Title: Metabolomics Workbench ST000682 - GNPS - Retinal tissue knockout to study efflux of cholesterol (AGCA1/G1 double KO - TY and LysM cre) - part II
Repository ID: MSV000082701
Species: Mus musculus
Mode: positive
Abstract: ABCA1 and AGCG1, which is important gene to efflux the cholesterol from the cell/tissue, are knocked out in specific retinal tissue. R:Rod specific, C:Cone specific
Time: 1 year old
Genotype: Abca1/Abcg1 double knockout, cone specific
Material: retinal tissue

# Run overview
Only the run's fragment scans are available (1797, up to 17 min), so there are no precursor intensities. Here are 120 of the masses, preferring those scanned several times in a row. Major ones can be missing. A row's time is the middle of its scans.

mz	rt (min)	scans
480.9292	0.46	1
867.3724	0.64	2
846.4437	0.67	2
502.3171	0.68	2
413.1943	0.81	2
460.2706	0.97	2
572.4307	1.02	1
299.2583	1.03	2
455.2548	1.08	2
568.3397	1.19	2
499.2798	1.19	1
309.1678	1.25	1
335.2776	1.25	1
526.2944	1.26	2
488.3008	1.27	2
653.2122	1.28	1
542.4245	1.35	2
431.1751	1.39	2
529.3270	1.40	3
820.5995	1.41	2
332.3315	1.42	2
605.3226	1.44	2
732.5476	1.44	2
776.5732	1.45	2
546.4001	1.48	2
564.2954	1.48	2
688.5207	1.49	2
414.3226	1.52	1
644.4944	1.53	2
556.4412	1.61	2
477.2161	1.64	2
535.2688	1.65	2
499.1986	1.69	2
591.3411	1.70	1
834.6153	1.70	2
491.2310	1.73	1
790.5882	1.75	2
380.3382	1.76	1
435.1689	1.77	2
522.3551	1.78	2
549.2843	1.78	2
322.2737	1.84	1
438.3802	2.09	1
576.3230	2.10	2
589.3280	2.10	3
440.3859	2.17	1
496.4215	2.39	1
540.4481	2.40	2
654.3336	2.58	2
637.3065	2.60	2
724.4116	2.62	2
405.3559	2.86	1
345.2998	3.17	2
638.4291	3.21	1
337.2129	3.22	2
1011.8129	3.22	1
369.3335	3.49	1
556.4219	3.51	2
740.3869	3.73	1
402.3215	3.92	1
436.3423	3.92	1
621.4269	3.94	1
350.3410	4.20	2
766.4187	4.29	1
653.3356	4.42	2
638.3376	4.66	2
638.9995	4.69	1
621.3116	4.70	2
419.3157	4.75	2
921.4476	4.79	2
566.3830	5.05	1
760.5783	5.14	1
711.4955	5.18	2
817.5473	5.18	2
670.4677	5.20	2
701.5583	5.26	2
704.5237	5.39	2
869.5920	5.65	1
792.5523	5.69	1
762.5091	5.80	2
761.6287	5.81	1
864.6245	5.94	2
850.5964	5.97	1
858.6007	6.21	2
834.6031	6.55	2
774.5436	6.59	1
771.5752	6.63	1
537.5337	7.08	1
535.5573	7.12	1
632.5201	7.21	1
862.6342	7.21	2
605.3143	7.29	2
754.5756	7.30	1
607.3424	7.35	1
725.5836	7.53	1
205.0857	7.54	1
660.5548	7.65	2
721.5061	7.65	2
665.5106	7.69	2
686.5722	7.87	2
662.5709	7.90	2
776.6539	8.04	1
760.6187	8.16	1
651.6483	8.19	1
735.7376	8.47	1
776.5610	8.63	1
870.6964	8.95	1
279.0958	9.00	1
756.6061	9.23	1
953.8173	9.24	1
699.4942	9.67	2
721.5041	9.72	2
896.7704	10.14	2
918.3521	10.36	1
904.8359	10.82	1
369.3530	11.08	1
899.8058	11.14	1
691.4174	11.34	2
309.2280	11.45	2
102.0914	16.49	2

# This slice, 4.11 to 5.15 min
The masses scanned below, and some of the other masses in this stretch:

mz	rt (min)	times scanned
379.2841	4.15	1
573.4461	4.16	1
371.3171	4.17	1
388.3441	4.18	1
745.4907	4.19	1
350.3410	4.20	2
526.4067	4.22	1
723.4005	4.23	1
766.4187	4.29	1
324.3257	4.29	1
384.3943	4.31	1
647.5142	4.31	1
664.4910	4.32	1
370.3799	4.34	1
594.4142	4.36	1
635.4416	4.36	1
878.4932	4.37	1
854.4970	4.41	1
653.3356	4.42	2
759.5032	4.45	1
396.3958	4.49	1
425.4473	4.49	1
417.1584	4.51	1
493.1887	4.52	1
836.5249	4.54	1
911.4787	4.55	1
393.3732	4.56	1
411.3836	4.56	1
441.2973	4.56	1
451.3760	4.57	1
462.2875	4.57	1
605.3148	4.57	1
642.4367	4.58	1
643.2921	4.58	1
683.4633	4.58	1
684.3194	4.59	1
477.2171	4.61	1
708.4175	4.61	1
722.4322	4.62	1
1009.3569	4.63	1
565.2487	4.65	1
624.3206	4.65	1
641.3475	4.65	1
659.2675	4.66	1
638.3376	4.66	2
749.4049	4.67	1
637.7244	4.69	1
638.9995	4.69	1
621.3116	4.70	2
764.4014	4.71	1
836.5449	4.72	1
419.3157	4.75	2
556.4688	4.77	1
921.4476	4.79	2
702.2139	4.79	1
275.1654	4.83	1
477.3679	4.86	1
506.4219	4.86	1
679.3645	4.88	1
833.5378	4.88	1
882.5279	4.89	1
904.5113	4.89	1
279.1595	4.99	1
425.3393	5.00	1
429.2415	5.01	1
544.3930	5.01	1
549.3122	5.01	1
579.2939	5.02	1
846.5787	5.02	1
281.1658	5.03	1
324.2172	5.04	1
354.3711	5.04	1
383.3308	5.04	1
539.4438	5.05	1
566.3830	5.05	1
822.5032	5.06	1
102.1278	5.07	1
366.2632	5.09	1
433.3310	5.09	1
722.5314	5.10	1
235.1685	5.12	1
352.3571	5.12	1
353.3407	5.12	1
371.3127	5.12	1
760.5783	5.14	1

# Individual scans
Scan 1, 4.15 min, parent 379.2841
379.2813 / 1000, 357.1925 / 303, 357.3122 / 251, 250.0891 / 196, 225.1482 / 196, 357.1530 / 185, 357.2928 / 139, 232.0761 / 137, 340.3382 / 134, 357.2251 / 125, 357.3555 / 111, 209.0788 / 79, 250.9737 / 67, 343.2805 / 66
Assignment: The ion is C21H40NaO4+. Another ion of the same compound would help confirm this.

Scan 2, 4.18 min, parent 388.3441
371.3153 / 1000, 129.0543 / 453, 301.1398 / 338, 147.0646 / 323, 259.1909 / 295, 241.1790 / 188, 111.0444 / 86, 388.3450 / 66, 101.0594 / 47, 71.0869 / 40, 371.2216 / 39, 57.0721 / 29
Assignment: Likely Di(2-ethylhexyl) adipate, CCCCC(CC)COC(=O)CCCCC(=O)OCC(CC)CCCC (C22H42O4, [M+NH4]+).
Possible structures for C22H42O4 [M+NH4]+ (probability): Di(2-ethylhexyl) adipate, CCCCC(CC)COC(=O)CCCCC(=O)OCC(CC)CCCC: 84%; Dioctyl adipate, CCCCCCCCOC(=O)CCCCC(=O)OCCCCCCCC: 7%; other: 9%
Peak assignments: 388.3450 = precursor; 371.3153 = C22H43O4+; 259.1909 = C14H27O4+ (*OC(=O)CCCCC(=O)OCC(CC)CCCC); 147.0646 = C6H11O4+; 129.0543 = C6H9O3+; 111.0444 = C6H7O2+; 101.0594 = C5H9O2+

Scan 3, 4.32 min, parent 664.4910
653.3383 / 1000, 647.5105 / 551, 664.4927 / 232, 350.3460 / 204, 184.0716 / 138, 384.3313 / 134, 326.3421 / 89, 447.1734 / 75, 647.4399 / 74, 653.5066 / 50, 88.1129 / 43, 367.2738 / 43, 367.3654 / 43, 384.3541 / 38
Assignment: Tentative composition C35H71NO8P+. Much of the strong signal is not assigned to this ion.

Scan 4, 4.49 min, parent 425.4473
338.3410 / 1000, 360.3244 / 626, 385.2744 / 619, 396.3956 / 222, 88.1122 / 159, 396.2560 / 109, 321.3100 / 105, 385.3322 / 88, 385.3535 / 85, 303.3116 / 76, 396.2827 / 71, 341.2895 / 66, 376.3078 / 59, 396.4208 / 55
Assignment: Tentative composition C27H57N2O+. Much of the strong signal is not assigned to this ion.

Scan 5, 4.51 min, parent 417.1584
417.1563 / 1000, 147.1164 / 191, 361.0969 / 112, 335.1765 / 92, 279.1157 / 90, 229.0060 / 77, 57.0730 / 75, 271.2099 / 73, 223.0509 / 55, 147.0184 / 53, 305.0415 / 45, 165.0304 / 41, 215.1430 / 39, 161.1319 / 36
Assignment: Likely CC(C)(C)c1ccc(OP2OCC3(COP(O)OC3)CO2)c(C(C)(C)C)c1 (C19H30O6P2, [M+H]+). Likely class: Benzene and substituted derivatives.
Possible structures for C19H30O6P2 [M+H]+ (probability): CC(C)(C)c1ccc(OP2OCC3(COP(O)OC3)CO2)c(C(C)(C)C)c1: 76%; other: 24%
Peak assignments: 417.1563 = precursor; 361.0969 = C15H23O6P2+; 335.1765 = C19H28O3P+; 279.1157 = C15H20O3P+; 223.0509 = C11H12O3P+; 215.1430 = C15H19O+; 161.1319 = C12H17+; 147.1164 = C11H15+

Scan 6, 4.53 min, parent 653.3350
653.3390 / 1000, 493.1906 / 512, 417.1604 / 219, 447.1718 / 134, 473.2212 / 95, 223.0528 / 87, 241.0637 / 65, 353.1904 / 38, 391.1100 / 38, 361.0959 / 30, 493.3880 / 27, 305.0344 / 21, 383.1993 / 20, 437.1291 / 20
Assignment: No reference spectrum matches. Tentative formulas, best first: C28H54NaO15+, score 0.15.

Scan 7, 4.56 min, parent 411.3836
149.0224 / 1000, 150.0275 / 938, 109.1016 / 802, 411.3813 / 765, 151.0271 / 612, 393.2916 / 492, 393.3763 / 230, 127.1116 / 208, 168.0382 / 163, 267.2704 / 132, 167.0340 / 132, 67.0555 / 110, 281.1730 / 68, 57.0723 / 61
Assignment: Ion C26H51O3+, likely [M+H]+ of C26H50O3; structure open.

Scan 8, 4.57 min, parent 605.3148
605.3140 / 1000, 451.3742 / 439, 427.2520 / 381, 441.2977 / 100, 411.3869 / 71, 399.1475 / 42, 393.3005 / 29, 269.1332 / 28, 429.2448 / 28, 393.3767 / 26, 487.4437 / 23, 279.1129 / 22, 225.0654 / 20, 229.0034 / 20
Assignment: Tentative composition C33H51O6P2+. This scan alone may not settle the call.

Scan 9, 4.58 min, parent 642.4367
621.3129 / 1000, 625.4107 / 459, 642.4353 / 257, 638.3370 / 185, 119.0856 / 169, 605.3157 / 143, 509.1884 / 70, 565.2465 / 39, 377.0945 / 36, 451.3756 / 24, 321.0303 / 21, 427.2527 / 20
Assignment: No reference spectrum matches. No confident formula. Losses from the precursor: NH3 to 625.4107. Fragments with one fitting formula: 119.0856 C9H11+.

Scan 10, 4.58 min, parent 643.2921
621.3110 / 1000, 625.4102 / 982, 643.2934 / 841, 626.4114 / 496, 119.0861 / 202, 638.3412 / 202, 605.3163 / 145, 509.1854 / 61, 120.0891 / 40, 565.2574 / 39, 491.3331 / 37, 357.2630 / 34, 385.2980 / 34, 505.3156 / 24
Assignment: Tentative composition C33H50NaO7P2+. This scan alone may not settle the call. Much of the strong signal is not assigned to this ion.

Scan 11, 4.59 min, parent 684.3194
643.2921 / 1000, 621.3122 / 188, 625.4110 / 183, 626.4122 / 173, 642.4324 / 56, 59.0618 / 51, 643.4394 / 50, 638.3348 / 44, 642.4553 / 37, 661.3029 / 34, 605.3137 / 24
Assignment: Tentative composition C35H53NNaO7P2+. Another ion of the same compound would help confirm this.
Peak assignments: 621.3122 = C33H51O7P2+

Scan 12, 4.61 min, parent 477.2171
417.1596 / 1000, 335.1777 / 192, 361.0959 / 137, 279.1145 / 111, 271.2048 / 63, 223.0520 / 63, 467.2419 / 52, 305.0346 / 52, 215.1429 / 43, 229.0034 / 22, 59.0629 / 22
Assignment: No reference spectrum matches. Tentative formulas, best first: C22H39O7P2+, score 0.22.

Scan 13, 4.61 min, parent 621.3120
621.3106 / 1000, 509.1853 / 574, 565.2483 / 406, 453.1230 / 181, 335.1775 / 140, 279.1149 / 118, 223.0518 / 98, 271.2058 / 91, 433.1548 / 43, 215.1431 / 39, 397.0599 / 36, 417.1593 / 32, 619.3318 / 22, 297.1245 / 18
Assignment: Ion C33H51O7P2+, likely [M+H]+ of C33H50O7P2; structure open. Likely class: Benzene and substituted derivatives.
Peak assignments: 621.3106 = precursor; 565.2483 = C29H43O7P2+; 509.1853 = C25H35O7P2+; 453.1230 = C21H27O7P2+; 433.1548 = C19H31O7P2+; 417.1593 = C19H31O6P2+; 397.0599 = C17H19O7P2+; 279.1149 = C15H20O3P+; 271.2058 = C19H27O+; 223.0518 = C11H12O3P+; 215.1431 = C15H19O+

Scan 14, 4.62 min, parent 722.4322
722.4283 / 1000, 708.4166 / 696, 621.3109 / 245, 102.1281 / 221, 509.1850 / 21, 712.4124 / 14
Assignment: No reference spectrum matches. Tentative formulas, best first: C35H64NO14+, score 0.37. Fragments with one fitting formula: 102.1281 C6H16N+.

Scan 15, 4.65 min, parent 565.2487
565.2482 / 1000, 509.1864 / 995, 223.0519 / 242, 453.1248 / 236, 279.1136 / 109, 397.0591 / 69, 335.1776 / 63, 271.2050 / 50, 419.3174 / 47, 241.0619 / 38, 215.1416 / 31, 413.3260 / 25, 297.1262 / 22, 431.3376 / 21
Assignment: Tentative composition C29H43O7P2+.
Peak assignments: 565.2482 = precursor; 509.1864 = C25H35O7P2+; 453.1248 = C21H27O7P2+; 419.3174 = C26H43O4+; 397.0591 = C17H19O7P2+; 271.2050 = C19H27O+; 223.0519 = C11H12O3P+

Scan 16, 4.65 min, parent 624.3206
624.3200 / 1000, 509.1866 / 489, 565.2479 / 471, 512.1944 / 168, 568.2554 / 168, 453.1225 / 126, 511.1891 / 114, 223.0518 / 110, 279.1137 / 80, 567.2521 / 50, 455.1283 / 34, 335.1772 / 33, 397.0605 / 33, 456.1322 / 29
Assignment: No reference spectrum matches. Tentative formulas, best first: C32H50NO9S+, score 0.28. Losses from the precursor: C4H8 to 568.2554, C3H9N to 565.2479.

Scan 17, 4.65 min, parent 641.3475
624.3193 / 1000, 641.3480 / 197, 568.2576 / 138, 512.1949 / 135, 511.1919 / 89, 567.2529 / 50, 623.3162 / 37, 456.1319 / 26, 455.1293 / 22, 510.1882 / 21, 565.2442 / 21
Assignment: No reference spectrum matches. Tentative formulas, best first: C28H53N2O14+, score 0.19. Losses from the precursor: NH3 to 624.3193.

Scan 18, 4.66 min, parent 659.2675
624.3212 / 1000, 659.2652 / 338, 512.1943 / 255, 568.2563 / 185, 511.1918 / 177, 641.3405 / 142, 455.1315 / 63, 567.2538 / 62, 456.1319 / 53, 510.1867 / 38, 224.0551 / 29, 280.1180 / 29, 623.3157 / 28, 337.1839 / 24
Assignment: Comes out with scan 13, and the two masses fit one molecule, C33H50O7P2, as [M+H]+ there and [M+K]+ here. That would make the ion C33H50KO7P2+.

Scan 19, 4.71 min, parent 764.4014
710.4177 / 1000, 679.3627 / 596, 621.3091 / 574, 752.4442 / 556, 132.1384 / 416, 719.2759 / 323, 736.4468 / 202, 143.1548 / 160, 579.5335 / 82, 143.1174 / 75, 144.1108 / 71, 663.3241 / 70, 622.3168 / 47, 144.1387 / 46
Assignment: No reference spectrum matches. No confident formula. Fragments with one fitting formula: 143.1548 C8H19N2+, 132.1384 C7H18NO+.

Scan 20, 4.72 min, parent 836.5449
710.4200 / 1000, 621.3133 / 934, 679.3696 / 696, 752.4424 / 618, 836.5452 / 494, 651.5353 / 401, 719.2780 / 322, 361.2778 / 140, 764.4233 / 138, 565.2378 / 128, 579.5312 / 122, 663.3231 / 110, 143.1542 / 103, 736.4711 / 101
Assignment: Fragments are those of a phosphatidylserine. Mass fits PS 40:6, C46H78NO10P, as [M+H]+. Sum composition; the individual chains are not resolved.
Peak assignments: 836.5452 = precursor; 736.4711 = C44H67NO6P+; 361.2778 = C26H35N+•

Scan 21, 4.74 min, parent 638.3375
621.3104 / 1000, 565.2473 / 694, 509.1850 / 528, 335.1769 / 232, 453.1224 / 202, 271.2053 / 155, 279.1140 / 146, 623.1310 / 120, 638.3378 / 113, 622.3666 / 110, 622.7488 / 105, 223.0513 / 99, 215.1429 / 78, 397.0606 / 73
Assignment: Appears at about the same time as scan 13, and the two masses fit one molecule, C33H50O7P2, as [M+H]+ there and [M+NH4]+ here. So this ion is probably C33H54NO7P2+.
Possible structures for C33H50O7P2 [M+NH4]+ (probability): CC(C)(C)c1ccc(OP2OCC3(CO2)COP(=O)(Oc2ccc(C(C)(C)C)cc2C(C)(C)C)OC3)c(C(C)(C)C)c1: 39%; other: 61%
Peak assignments: 638.3378 = precursor; 621.3104 = C33H51O7P2+; 565.2473 = C29H43O7P2+; 509.1850 = C25H35O7P2+; 453.1224 = C21H27O7P2+; 397.0606 = C17H19O7P2+; 335.1769 = C19H28O3P+; 279.1140 = C15H20O3P+; 271.2053 = C19H27O+; 223.0513 = C11H12O3P+; 215.1429 = C15H19O+

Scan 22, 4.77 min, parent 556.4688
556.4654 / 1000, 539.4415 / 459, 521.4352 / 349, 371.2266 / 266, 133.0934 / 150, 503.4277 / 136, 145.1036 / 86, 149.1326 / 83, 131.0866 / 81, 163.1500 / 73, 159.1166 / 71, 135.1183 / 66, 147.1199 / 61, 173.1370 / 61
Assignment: Tentative composition C31H62N3O5+.

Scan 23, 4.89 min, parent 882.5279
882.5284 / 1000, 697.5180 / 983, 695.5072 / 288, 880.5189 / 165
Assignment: Fragments are those of a phosphatidylserine. Mass fits PS 44:11, C50H76NO10P, as [M+H]+. Only the total of carbons and double bonds is known.

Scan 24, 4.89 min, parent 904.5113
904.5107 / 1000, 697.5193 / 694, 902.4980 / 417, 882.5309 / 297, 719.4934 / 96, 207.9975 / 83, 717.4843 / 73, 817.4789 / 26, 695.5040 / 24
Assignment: Comes out with scan 23, and together they fit one molecule, C50H76NO10P, as [M+H]+ there and [M+Na]+ here. Probably PS 44:11, C50H76NO10P, as [M+Na]+. Another ion of the same compound would help confirm this.
Peak assignments: 904.5107 = precursor; 207.9975 = C3H8NNaO6P+

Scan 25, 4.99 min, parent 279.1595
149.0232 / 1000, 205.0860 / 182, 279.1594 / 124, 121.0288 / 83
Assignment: [M+H]+ of C16H22O4; a weak lead is Dibutyl phthalate, CCCCOC(=O)c1ccccc1C(=O)OCCCC or something close to it. Likely class: Benzene and substituted derivatives.
Peak assignments: 279.1594 = precursor; 205.0860 = C12H13O3+; 149.0232 = C8H5O3+; 121.0288 = C7H5O2+

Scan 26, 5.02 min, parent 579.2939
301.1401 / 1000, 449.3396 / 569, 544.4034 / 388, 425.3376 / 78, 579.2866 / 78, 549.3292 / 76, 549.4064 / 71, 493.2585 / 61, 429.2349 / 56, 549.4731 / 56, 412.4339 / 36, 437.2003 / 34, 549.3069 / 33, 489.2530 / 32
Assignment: Tentative composition C32H44NaO8+.
Peak assignments: 579.2866 = precursor; 301.1401 = C16H22NaO4+

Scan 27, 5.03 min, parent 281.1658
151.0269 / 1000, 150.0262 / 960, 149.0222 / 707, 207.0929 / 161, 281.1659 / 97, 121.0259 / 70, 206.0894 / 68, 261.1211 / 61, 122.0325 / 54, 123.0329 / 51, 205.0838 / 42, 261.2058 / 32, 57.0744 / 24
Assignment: Tentative composition C16H23O4+. The selected precursor is its M+2 isotope peak.

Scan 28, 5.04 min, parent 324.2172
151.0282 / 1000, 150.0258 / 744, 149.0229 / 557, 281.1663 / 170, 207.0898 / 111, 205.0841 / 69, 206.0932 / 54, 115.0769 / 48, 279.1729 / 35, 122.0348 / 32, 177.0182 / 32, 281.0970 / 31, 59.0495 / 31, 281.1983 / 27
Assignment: Tentative composition C18H30NO4+. Much of the strong signal is not assigned to this ion.

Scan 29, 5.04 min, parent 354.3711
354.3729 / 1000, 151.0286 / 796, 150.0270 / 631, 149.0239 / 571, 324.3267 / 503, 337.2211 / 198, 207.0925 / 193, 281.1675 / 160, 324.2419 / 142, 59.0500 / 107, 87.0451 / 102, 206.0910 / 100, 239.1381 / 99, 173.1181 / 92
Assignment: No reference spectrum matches. No confident formula. Fragments with one fitting formula: 59.0500 C3H7O+.

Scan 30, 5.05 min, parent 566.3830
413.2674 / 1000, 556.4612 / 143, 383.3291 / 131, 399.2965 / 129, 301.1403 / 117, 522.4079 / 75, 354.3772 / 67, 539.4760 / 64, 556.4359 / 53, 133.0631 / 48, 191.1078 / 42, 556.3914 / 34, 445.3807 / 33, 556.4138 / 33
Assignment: Tentative composition C33H53NNaO5+. Another ion of the same compound would help confirm this.
Peak assignments: 301.1403 = C16H22NaO4+; 191.1078 = C12H15O2+; 133.0631 = C7H10NaO+

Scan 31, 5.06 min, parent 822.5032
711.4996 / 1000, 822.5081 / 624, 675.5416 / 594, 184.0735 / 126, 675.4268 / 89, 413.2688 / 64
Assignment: Tentative composition C48H69N3NaO7+. Another ion of the same compound would help confirm this.
Peak assignments: 822.5081 = precursor; 413.2688 = C26H37O4+

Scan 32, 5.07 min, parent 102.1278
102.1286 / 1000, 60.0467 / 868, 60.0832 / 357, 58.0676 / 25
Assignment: Tentative composition C6H16N+.

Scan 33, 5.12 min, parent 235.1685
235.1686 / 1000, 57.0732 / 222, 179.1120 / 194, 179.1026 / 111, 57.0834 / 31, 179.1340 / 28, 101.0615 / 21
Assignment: Tentative composition C15H23O2+.

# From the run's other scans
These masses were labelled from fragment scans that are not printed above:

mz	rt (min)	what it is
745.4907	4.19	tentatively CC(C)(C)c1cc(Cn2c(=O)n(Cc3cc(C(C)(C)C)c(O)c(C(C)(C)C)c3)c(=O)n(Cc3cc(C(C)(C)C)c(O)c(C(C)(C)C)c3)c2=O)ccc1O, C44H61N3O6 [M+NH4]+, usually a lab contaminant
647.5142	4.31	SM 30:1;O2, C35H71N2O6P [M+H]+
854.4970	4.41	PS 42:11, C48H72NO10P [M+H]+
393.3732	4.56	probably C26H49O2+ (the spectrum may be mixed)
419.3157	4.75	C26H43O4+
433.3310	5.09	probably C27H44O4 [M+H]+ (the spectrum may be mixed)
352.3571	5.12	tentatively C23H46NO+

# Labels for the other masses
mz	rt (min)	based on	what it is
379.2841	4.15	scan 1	probably C21H40NaO4+
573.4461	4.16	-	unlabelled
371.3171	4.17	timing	probably [M+H]+ of the molecule that gives 388.3441 (likely Di(2-ethylhexyl) adipate), usually a lab contaminant
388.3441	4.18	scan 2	likely Di(2-ethylhexyl) adipate, C22H42O4 [M+NH4]+, usually a lab contaminant
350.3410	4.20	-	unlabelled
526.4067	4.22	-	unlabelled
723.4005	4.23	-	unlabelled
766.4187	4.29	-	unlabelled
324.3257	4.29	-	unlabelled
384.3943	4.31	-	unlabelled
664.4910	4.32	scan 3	tentatively C35H71NO8P+ (the spectrum may be mixed)
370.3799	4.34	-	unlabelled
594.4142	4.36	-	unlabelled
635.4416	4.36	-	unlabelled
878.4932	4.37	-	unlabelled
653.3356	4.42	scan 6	unlabelled
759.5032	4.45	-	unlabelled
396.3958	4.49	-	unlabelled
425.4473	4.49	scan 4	tentatively C27H57N2O+ (the spectrum may be mixed)
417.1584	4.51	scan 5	likely CC(C)(C)c1ccc(OP2OCC3(COP(O)OC3)CO2)c(C(C)(C)C)c1, C19H30O6P2 [M+H]+, usually a lab contaminant
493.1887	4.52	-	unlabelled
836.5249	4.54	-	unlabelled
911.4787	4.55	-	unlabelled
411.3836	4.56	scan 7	probably C26H50O3 [M+H]+
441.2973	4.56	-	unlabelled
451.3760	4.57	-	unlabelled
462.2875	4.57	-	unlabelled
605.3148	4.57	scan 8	tentatively C33H51O6P2+
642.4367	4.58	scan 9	unlabelled
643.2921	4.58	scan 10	tentatively C33H50NaO7P2+ (the spectrum may be mixed)
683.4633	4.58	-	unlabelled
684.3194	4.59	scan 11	tentatively C35H53NNaO7P2+
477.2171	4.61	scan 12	unlabelled
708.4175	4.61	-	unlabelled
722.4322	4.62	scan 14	unlabelled
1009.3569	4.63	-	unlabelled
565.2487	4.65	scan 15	tentatively C29H43O7P2+
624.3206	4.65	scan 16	unlabelled
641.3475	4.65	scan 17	unlabelled
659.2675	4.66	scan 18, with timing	probably [M+K]+ of the molecule that gives 621.3116 (C33H50O7P2)
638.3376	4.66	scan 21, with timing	probably [M+NH4]+ of the molecule that gives 621.3116 (C33H50O7P2)
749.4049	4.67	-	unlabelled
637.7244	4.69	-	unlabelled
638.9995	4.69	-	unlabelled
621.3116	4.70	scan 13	probably C33H50O7P2 [M+H]+
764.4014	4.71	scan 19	unlabelled
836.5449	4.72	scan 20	PS 40:6, C46H78NO10P [M+H]+
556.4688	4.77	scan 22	tentatively C31H62N3O5+
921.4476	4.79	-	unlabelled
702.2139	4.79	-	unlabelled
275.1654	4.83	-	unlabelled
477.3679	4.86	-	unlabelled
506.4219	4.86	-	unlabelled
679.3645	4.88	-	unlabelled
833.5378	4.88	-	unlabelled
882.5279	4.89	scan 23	PS 44:11, C50H76NO10P [M+H]+
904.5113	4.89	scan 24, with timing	probably [M+Na]+ of the molecule that gives 882.5279 (PS 44:11)
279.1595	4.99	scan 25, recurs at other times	tentatively Dibutyl phthalate or an isomer, C16H22O4 [M+H]+, usually a lab contaminant (perhaps background, or a peak's tail)
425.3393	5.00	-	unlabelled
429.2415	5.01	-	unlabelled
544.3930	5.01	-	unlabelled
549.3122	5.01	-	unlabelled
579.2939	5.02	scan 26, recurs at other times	tentatively C32H44NaO8+ (perhaps background, or a peak's tail)
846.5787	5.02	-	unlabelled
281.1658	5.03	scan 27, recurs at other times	perhaps an isotope peak of C16H23O4+ (perhaps background, or a peak's tail)
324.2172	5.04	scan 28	tentatively C18H30NO4+ (the spectrum may be mixed)
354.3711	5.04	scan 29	unlabelled
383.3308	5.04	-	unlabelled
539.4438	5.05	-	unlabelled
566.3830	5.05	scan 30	tentatively C33H53NNaO5+
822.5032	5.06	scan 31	tentatively C48H69N3NaO7+
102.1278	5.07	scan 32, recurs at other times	tentatively C6H16N+ (perhaps background, or a peak's tail)
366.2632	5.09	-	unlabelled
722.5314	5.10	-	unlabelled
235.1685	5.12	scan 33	tentatively C15H23O2+
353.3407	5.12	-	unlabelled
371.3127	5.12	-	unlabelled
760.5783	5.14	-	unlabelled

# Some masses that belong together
- At 4.18 min, 2 masses probably come from one molecule, likely Di(2-ethylhexyl) adipate (C22H42O4), usually a lab contaminant: 388.3441 [M+NH4]+ and 371.3171 [M+H]+.
- At 4.70 min, 3 masses probably come from one molecule, C33H50O7P2: 621.3116 [M+H]+, 638.3376 [M+NH4]+ and 659.2675 [M+K]+.
- At 4.89 min, 2 masses probably come from one molecule, PS 44:11 (C50H76NO10P): 882.5279 [M+H]+ and 904.5113 [M+Na]+.